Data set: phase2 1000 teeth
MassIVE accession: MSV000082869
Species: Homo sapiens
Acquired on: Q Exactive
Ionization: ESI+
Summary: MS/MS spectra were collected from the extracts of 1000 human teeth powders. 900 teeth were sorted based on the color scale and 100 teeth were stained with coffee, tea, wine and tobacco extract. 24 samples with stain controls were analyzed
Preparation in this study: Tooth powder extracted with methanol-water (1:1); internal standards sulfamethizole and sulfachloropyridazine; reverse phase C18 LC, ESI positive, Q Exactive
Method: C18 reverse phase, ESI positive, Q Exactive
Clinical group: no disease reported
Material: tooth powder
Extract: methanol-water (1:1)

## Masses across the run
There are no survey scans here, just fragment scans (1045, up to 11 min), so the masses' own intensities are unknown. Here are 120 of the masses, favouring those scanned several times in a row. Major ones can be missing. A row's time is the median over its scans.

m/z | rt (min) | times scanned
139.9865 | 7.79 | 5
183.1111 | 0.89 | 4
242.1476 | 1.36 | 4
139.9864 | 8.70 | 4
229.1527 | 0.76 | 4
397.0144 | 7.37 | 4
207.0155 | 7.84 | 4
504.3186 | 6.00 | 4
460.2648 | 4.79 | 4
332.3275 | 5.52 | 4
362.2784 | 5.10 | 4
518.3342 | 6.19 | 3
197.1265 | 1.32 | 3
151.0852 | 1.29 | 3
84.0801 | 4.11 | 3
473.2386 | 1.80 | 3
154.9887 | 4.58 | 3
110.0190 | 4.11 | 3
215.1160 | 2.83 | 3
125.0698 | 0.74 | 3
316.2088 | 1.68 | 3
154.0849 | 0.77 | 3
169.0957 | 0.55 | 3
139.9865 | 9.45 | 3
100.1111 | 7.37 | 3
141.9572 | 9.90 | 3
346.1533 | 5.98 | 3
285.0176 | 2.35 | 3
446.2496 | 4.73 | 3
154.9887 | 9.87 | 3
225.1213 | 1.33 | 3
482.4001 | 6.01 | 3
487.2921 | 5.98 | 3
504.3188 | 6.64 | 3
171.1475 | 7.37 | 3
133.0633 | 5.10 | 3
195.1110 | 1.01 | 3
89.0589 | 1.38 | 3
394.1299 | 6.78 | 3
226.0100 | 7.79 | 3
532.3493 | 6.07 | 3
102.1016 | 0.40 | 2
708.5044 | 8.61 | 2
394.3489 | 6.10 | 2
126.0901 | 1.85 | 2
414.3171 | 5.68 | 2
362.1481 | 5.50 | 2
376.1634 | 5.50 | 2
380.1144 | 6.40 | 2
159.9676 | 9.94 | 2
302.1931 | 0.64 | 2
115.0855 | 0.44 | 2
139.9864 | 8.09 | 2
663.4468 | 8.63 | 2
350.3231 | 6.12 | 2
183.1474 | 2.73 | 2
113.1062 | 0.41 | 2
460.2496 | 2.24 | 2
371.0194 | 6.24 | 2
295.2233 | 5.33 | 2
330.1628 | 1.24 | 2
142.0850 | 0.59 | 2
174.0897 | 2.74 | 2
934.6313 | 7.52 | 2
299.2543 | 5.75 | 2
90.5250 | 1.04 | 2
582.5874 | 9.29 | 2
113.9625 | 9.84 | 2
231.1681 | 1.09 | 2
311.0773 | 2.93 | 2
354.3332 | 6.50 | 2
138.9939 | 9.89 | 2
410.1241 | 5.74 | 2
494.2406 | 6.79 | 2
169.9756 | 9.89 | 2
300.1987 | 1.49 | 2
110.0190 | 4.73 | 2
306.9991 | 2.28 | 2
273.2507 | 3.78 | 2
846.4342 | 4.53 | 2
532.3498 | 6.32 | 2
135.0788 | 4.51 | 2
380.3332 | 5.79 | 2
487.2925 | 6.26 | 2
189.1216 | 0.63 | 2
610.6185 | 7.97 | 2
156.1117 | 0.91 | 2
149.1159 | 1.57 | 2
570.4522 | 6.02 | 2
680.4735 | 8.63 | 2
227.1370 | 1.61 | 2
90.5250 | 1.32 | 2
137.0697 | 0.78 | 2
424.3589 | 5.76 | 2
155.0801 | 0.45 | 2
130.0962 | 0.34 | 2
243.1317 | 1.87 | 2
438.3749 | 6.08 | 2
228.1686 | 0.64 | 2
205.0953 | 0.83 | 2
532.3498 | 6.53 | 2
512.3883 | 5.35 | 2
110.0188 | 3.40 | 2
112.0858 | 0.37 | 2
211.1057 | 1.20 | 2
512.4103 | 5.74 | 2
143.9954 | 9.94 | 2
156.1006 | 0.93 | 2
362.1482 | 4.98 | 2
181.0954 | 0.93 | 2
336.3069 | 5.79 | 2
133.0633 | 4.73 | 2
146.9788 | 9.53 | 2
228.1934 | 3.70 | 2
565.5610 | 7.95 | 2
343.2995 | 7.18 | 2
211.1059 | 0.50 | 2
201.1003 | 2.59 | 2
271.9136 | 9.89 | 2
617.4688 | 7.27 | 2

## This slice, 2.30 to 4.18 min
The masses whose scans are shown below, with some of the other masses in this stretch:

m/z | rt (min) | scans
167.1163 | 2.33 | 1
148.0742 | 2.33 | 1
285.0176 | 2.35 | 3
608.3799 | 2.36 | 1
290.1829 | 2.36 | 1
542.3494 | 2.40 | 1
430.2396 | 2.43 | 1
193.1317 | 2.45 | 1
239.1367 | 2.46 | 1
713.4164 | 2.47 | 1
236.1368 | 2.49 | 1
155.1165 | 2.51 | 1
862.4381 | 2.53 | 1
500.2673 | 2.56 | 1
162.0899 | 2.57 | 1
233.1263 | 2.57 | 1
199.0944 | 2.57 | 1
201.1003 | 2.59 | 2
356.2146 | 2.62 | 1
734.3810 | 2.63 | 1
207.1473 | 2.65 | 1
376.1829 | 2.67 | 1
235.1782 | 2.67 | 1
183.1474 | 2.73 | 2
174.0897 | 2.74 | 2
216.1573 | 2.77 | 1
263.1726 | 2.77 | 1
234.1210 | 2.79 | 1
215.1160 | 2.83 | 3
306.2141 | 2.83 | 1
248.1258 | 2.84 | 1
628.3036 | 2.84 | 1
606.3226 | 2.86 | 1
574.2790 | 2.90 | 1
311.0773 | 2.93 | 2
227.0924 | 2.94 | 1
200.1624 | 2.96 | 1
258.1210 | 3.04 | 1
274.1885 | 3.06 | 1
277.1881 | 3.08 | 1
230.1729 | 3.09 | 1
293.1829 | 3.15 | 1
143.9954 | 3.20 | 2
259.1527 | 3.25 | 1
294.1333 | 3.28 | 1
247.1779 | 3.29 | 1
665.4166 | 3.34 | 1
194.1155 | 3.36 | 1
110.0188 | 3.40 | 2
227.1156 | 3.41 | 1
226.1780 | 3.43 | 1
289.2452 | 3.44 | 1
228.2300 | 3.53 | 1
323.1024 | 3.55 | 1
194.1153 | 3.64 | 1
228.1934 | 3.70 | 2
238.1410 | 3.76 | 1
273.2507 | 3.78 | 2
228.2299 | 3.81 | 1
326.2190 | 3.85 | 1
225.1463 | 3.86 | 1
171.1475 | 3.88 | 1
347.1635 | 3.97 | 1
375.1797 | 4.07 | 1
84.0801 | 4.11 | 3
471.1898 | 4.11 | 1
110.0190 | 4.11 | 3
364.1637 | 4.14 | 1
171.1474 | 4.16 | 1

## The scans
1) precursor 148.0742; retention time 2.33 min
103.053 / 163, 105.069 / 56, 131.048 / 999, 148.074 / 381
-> Ion formula C9H10NO+; adduct and structure open. Likely class: Cinnamic acids and derivatives.

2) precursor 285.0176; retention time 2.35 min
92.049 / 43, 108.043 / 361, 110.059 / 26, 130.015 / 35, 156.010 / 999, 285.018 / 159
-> C10H9ClN4O2S, seen as [M+H]+; assigned to Sulfachloropyridazine, Nc1ccc(S(=O)(=O)Nc2ccc(Cl)nn2)cc1. Likely class: Benzene and substituted derivatives.
Structure candidates for C10H9ClN4O2S [M+H]+, most likely first: Sulfachloropyridazine, Nc1ccc(S(=O)(=O)Nc2ccc(Cl)nn2)cc1: 0.91 | Sulfaclozine, Nc1ccc(S(=O)(=O)Nc2cncc(Cl)n2)cc1: 0.04 | not listed: 0.05

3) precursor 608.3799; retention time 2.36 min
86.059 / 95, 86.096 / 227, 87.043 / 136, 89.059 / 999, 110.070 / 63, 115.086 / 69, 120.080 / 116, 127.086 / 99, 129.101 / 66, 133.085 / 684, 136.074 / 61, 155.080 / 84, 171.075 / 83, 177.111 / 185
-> Ion formula C26H58NO14+; adduct and structure open. Likely class: Organooxygen compounds.

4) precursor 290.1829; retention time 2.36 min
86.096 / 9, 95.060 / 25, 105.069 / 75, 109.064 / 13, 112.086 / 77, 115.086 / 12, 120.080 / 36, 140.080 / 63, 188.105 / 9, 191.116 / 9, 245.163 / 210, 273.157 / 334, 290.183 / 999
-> Ion formula C16H24N3O2+; adduct and structure open.

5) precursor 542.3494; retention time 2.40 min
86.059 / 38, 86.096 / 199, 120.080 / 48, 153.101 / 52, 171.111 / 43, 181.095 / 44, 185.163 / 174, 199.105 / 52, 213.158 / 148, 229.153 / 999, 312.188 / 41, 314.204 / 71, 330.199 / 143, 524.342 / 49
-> Likely formula C26H47N5O7 ([M+H]+, ion C26H48N5O7+). Likely class: Polypeptides.

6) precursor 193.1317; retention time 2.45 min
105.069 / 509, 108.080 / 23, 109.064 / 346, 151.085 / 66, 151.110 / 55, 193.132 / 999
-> Ion formula C11H17N2O+; adduct and structure open.

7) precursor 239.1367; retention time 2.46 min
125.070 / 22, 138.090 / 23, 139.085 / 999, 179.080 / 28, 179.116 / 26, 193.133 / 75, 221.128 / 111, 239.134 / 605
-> Likely formula C12H18N2O3 ([M+H]+, ion C12H19N2O3+).

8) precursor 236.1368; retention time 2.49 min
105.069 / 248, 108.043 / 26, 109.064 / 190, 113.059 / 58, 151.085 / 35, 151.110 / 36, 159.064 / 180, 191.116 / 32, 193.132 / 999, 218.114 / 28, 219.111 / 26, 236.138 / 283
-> Ion formula C12H18N3O2+; adduct and structure open.

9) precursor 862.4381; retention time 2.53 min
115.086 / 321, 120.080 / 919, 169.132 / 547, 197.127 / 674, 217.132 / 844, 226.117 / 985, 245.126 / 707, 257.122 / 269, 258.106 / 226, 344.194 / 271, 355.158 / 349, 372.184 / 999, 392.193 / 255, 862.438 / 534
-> Likely formula C43H59N9O10 ([M+H]+, ion C43H60N9O10+).
Structure candidates for C43H59N9O10 [M+H]+, most likely first: CC(C)C(N)C(=O)N1CCCC1C(=O)NC(Cc1ccccc1)C(=O)NC(Cc1ccccc1)C(=O)N1CCCC1C(=O)NC(CCC(N)=O)C(=O)NC(CCC(N)=O)C(=O)O (in silico): 0.21 | not listed: 0.79

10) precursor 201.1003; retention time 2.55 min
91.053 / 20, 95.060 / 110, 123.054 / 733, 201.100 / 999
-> Likely formula C12H12N2O ([M+H]+, ion C12H13N2O+).
Structure candidates for C12H12N2O [M+H]+, most likely first: 3-benzyl-5-methyl-1H-pyrazin-2-one, Cc1c[nH]c(=O)c(Cc2ccccc2)n1: 0.19 | Cc1cnc(Cc2ccccc2)c(=O)[nH]1 (in silico): 0.04 | not listed: 0.77

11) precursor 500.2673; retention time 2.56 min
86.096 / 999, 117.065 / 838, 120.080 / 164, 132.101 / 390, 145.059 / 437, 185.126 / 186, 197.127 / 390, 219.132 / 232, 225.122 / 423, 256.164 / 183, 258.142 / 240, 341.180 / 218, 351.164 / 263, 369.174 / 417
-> Likely formula C22H37N5O8 ([M+H]+, ion C22H38N5O8+). Likely class: Polypeptides.

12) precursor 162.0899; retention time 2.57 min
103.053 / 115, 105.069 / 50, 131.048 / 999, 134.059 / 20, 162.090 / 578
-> Ion formula C10H12NO+; adduct and structure open.

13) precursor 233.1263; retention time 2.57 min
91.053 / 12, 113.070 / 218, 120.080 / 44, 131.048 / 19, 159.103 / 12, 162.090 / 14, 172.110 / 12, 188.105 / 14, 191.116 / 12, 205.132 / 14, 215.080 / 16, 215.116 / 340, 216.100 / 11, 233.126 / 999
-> Likely formula C13H16N2O2 ([M+H]+, ion C13H17N2O2+).

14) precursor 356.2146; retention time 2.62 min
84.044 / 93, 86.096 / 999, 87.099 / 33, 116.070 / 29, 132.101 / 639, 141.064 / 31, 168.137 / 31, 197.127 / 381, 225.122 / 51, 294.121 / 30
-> Ion formula C17H30N3O5+; adduct and structure open.

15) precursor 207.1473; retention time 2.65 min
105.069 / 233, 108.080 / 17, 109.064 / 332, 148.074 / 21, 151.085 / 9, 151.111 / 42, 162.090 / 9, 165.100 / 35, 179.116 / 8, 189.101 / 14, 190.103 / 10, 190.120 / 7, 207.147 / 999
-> Likely formula C12H18N2O ([M+H]+, ion C12H19N2O+).

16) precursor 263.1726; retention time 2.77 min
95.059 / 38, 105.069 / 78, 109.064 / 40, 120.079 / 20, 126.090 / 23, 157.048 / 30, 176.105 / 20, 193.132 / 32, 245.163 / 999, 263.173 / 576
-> Ion formula C15H23N2O2+; adduct and structure open.

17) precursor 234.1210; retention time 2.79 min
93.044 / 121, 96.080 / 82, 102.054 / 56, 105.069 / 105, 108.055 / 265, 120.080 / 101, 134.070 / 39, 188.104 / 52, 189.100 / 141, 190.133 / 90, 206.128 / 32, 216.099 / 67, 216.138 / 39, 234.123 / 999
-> Ion formula C12H16N3O2+; adduct and structure open.

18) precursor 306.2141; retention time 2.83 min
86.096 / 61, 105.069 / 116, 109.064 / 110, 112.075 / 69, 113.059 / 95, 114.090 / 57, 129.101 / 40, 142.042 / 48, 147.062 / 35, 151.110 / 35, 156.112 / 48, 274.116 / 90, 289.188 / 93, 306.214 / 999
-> Best ion formula, uncertain: C17H28N3O2+.

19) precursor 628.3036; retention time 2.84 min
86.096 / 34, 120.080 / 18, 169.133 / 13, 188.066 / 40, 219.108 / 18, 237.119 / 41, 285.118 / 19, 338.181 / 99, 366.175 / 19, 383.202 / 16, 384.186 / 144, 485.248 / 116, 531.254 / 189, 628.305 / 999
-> Likely formula C33H43N5O6 ([M+Na]+, ion C33H43N5NaO6+).
Structure candidates for C33H43N5O6 [M+Na]+, most likely first: CC(C)C(N)C(=O)N1CCCC1C(=O)NC(Cc1ccccc1)C(=O)NC(Cc1ccccc1)C(=O)N1CCCC1C(=O)O (in silico): 0.15 | CC=C(NC(=O)C(N)C(C)CC)C(=O)NC(Cc1ccccc1)C(=O)NC(Cc1ccccc1)C(=O)N1CCCC1C(=O)O (in silico): 0.03 | not listed: 0.82

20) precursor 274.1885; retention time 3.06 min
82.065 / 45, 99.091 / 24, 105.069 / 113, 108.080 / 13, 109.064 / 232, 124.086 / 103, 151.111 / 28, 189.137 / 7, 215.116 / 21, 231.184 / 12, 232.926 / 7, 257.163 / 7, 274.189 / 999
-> Best ion formula, uncertain: C16H24N3O+. This ion alone may not settle the call.

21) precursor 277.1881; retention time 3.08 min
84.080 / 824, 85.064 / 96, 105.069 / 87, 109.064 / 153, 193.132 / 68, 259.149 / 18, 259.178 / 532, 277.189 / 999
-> Likely formula C16H24N2O2 ([M+H]+, ion C16H25N2O2+).

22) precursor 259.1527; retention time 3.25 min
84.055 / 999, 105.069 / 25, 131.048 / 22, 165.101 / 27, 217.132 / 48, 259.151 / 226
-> Likely formula C14H18N4O ([M+H]+, ion C14H19N4O+).

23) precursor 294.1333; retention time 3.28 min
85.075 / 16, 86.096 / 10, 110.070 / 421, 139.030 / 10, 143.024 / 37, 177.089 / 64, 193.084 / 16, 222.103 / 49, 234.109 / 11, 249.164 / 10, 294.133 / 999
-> Formula candidates: C15H21ClN3O+, score 0.26. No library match.

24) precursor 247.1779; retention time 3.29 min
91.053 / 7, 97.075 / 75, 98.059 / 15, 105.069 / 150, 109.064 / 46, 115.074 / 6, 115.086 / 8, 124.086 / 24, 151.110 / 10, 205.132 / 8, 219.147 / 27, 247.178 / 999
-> Precursor loses C2H4 to 219.147. Best ion formula, uncertain: C15H23N2O+.
Structure candidates for C15H22N2O [M+H]+, most likely first: 1-cyclohexyl-3-(2-phenylethyl)urea, O=C(NCCc1ccccc1)NC1CCCCC1: 0.11 | 5-[[1-(4-methylphenyl)propylamino]methyl]pyrrolidin-2-one, CCC(NCC1CCC(=O)N1)c1ccc(C)cc1: 0.04 | not listed: 0.85

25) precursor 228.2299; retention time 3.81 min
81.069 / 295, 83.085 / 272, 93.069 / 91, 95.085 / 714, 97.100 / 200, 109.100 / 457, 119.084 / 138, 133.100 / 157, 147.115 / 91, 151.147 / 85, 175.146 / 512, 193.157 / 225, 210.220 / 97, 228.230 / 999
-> Likely formula C14H29NO ([M+H]+, ion C14H30NO+).
Structure candidates for C14H29NO [M+H]+, most likely first: 2-aminotetradec-3-en-1-ol, CCCCCCCCCCC=CC(N)CO: 0.27 | not listed: 0.73

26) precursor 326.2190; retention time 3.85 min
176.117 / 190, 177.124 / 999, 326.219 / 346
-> Best ion formula, uncertain: C20H28N3O+.

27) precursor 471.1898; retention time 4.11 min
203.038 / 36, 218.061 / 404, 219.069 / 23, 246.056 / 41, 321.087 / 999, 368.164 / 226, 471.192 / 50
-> Likely formula C25H30N2O5S ([M+H]+, ion C25H31N2O5S+). Likely class: Carboxylic acids and derivatives.

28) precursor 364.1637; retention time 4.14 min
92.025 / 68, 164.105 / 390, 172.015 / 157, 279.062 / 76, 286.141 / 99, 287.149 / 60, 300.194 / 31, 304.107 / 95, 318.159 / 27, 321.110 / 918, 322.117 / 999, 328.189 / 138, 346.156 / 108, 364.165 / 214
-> Precursor loses HCl to 328.189, C3H6 to 322.117. Likely formula C20H26ClNO3 ([M+H]+, ion C20H27ClNO3+).

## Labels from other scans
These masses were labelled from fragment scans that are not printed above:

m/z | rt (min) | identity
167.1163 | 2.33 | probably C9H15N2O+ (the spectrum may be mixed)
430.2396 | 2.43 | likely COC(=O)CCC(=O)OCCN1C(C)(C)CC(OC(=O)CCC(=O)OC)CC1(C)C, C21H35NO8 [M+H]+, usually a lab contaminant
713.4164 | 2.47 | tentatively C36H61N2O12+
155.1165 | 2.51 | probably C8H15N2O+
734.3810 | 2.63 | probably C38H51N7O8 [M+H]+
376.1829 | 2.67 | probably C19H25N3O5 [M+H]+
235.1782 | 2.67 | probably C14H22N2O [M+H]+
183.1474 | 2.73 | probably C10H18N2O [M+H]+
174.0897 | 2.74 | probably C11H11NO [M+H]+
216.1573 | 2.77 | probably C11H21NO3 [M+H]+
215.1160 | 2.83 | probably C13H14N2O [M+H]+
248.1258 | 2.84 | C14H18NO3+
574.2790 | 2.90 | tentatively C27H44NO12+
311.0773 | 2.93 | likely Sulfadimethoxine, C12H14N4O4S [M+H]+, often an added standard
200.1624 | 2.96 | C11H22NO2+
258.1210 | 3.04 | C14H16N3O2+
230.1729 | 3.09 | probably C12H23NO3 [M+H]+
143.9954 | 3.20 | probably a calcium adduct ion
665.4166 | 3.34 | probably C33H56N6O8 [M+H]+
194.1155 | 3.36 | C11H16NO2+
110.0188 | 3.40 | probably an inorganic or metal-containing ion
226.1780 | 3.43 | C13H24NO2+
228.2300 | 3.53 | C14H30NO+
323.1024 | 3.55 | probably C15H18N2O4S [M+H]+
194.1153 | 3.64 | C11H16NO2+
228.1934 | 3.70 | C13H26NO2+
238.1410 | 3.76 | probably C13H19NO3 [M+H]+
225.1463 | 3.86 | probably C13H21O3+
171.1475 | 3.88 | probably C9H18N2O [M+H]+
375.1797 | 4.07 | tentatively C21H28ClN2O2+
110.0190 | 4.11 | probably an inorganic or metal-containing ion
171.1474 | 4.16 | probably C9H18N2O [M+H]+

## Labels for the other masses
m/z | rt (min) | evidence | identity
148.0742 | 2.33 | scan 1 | C9H10NO+
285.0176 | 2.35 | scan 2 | Sulfachloropyridazine, C10H9ClN4O2S [M+H]+, often an added standard
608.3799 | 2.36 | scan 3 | C26H58NO14+
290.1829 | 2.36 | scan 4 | C16H24N3O2+
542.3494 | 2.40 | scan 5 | probably C26H47N5O7 [M+H]+
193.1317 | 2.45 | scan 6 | C11H17N2O+
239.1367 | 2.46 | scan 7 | probably C12H18N2O3 [M+H]+
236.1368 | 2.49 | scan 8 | C12H18N3O2+
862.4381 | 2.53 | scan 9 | probably C43H59N9O10 [M+H]+
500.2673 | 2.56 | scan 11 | probably C22H37N5O8 [M+H]+
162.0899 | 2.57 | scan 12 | C10H12NO+
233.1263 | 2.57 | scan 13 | probably C13H16N2O2 [M+H]+
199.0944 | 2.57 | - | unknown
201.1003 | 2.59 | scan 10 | probably C12H12N2O [M+H]+
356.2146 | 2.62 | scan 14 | C17H30N3O5+
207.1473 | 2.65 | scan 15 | probably C12H18N2O [M+H]+
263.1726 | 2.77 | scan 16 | C15H23N2O2+
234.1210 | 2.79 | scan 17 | C12H16N3O2+
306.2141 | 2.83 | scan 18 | tentatively C17H28N3O2+
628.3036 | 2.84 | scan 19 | probably C33H43N5O6 [M+Na]+
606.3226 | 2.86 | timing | probably [M+H]+ of the molecule that gives 628.3036 (C33H43N5O6)
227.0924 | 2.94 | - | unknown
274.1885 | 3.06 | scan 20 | tentatively C16H24N3O+
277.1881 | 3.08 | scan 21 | probably C16H24N2O2 [M+H]+
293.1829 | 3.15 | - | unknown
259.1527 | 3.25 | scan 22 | probably C14H18N4O [M+H]+
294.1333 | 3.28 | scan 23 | unknown
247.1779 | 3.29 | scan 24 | tentatively C15H23N2O+
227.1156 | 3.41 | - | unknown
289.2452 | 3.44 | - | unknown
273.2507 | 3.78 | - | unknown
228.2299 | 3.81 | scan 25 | probably C14H29NO [M+H]+
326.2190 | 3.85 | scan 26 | tentatively C20H28N3O+
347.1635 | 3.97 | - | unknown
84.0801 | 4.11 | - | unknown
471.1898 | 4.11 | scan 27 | probably C25H30N2O5S [M+H]+
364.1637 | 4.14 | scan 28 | probably C20H26ClNO3 [M+H]+

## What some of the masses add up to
- At 2.84 min, 2 masses probably come from one molecule, C33H43N5O6: 628.3036 [M+Na]+ and 606.3226 [M+H]+.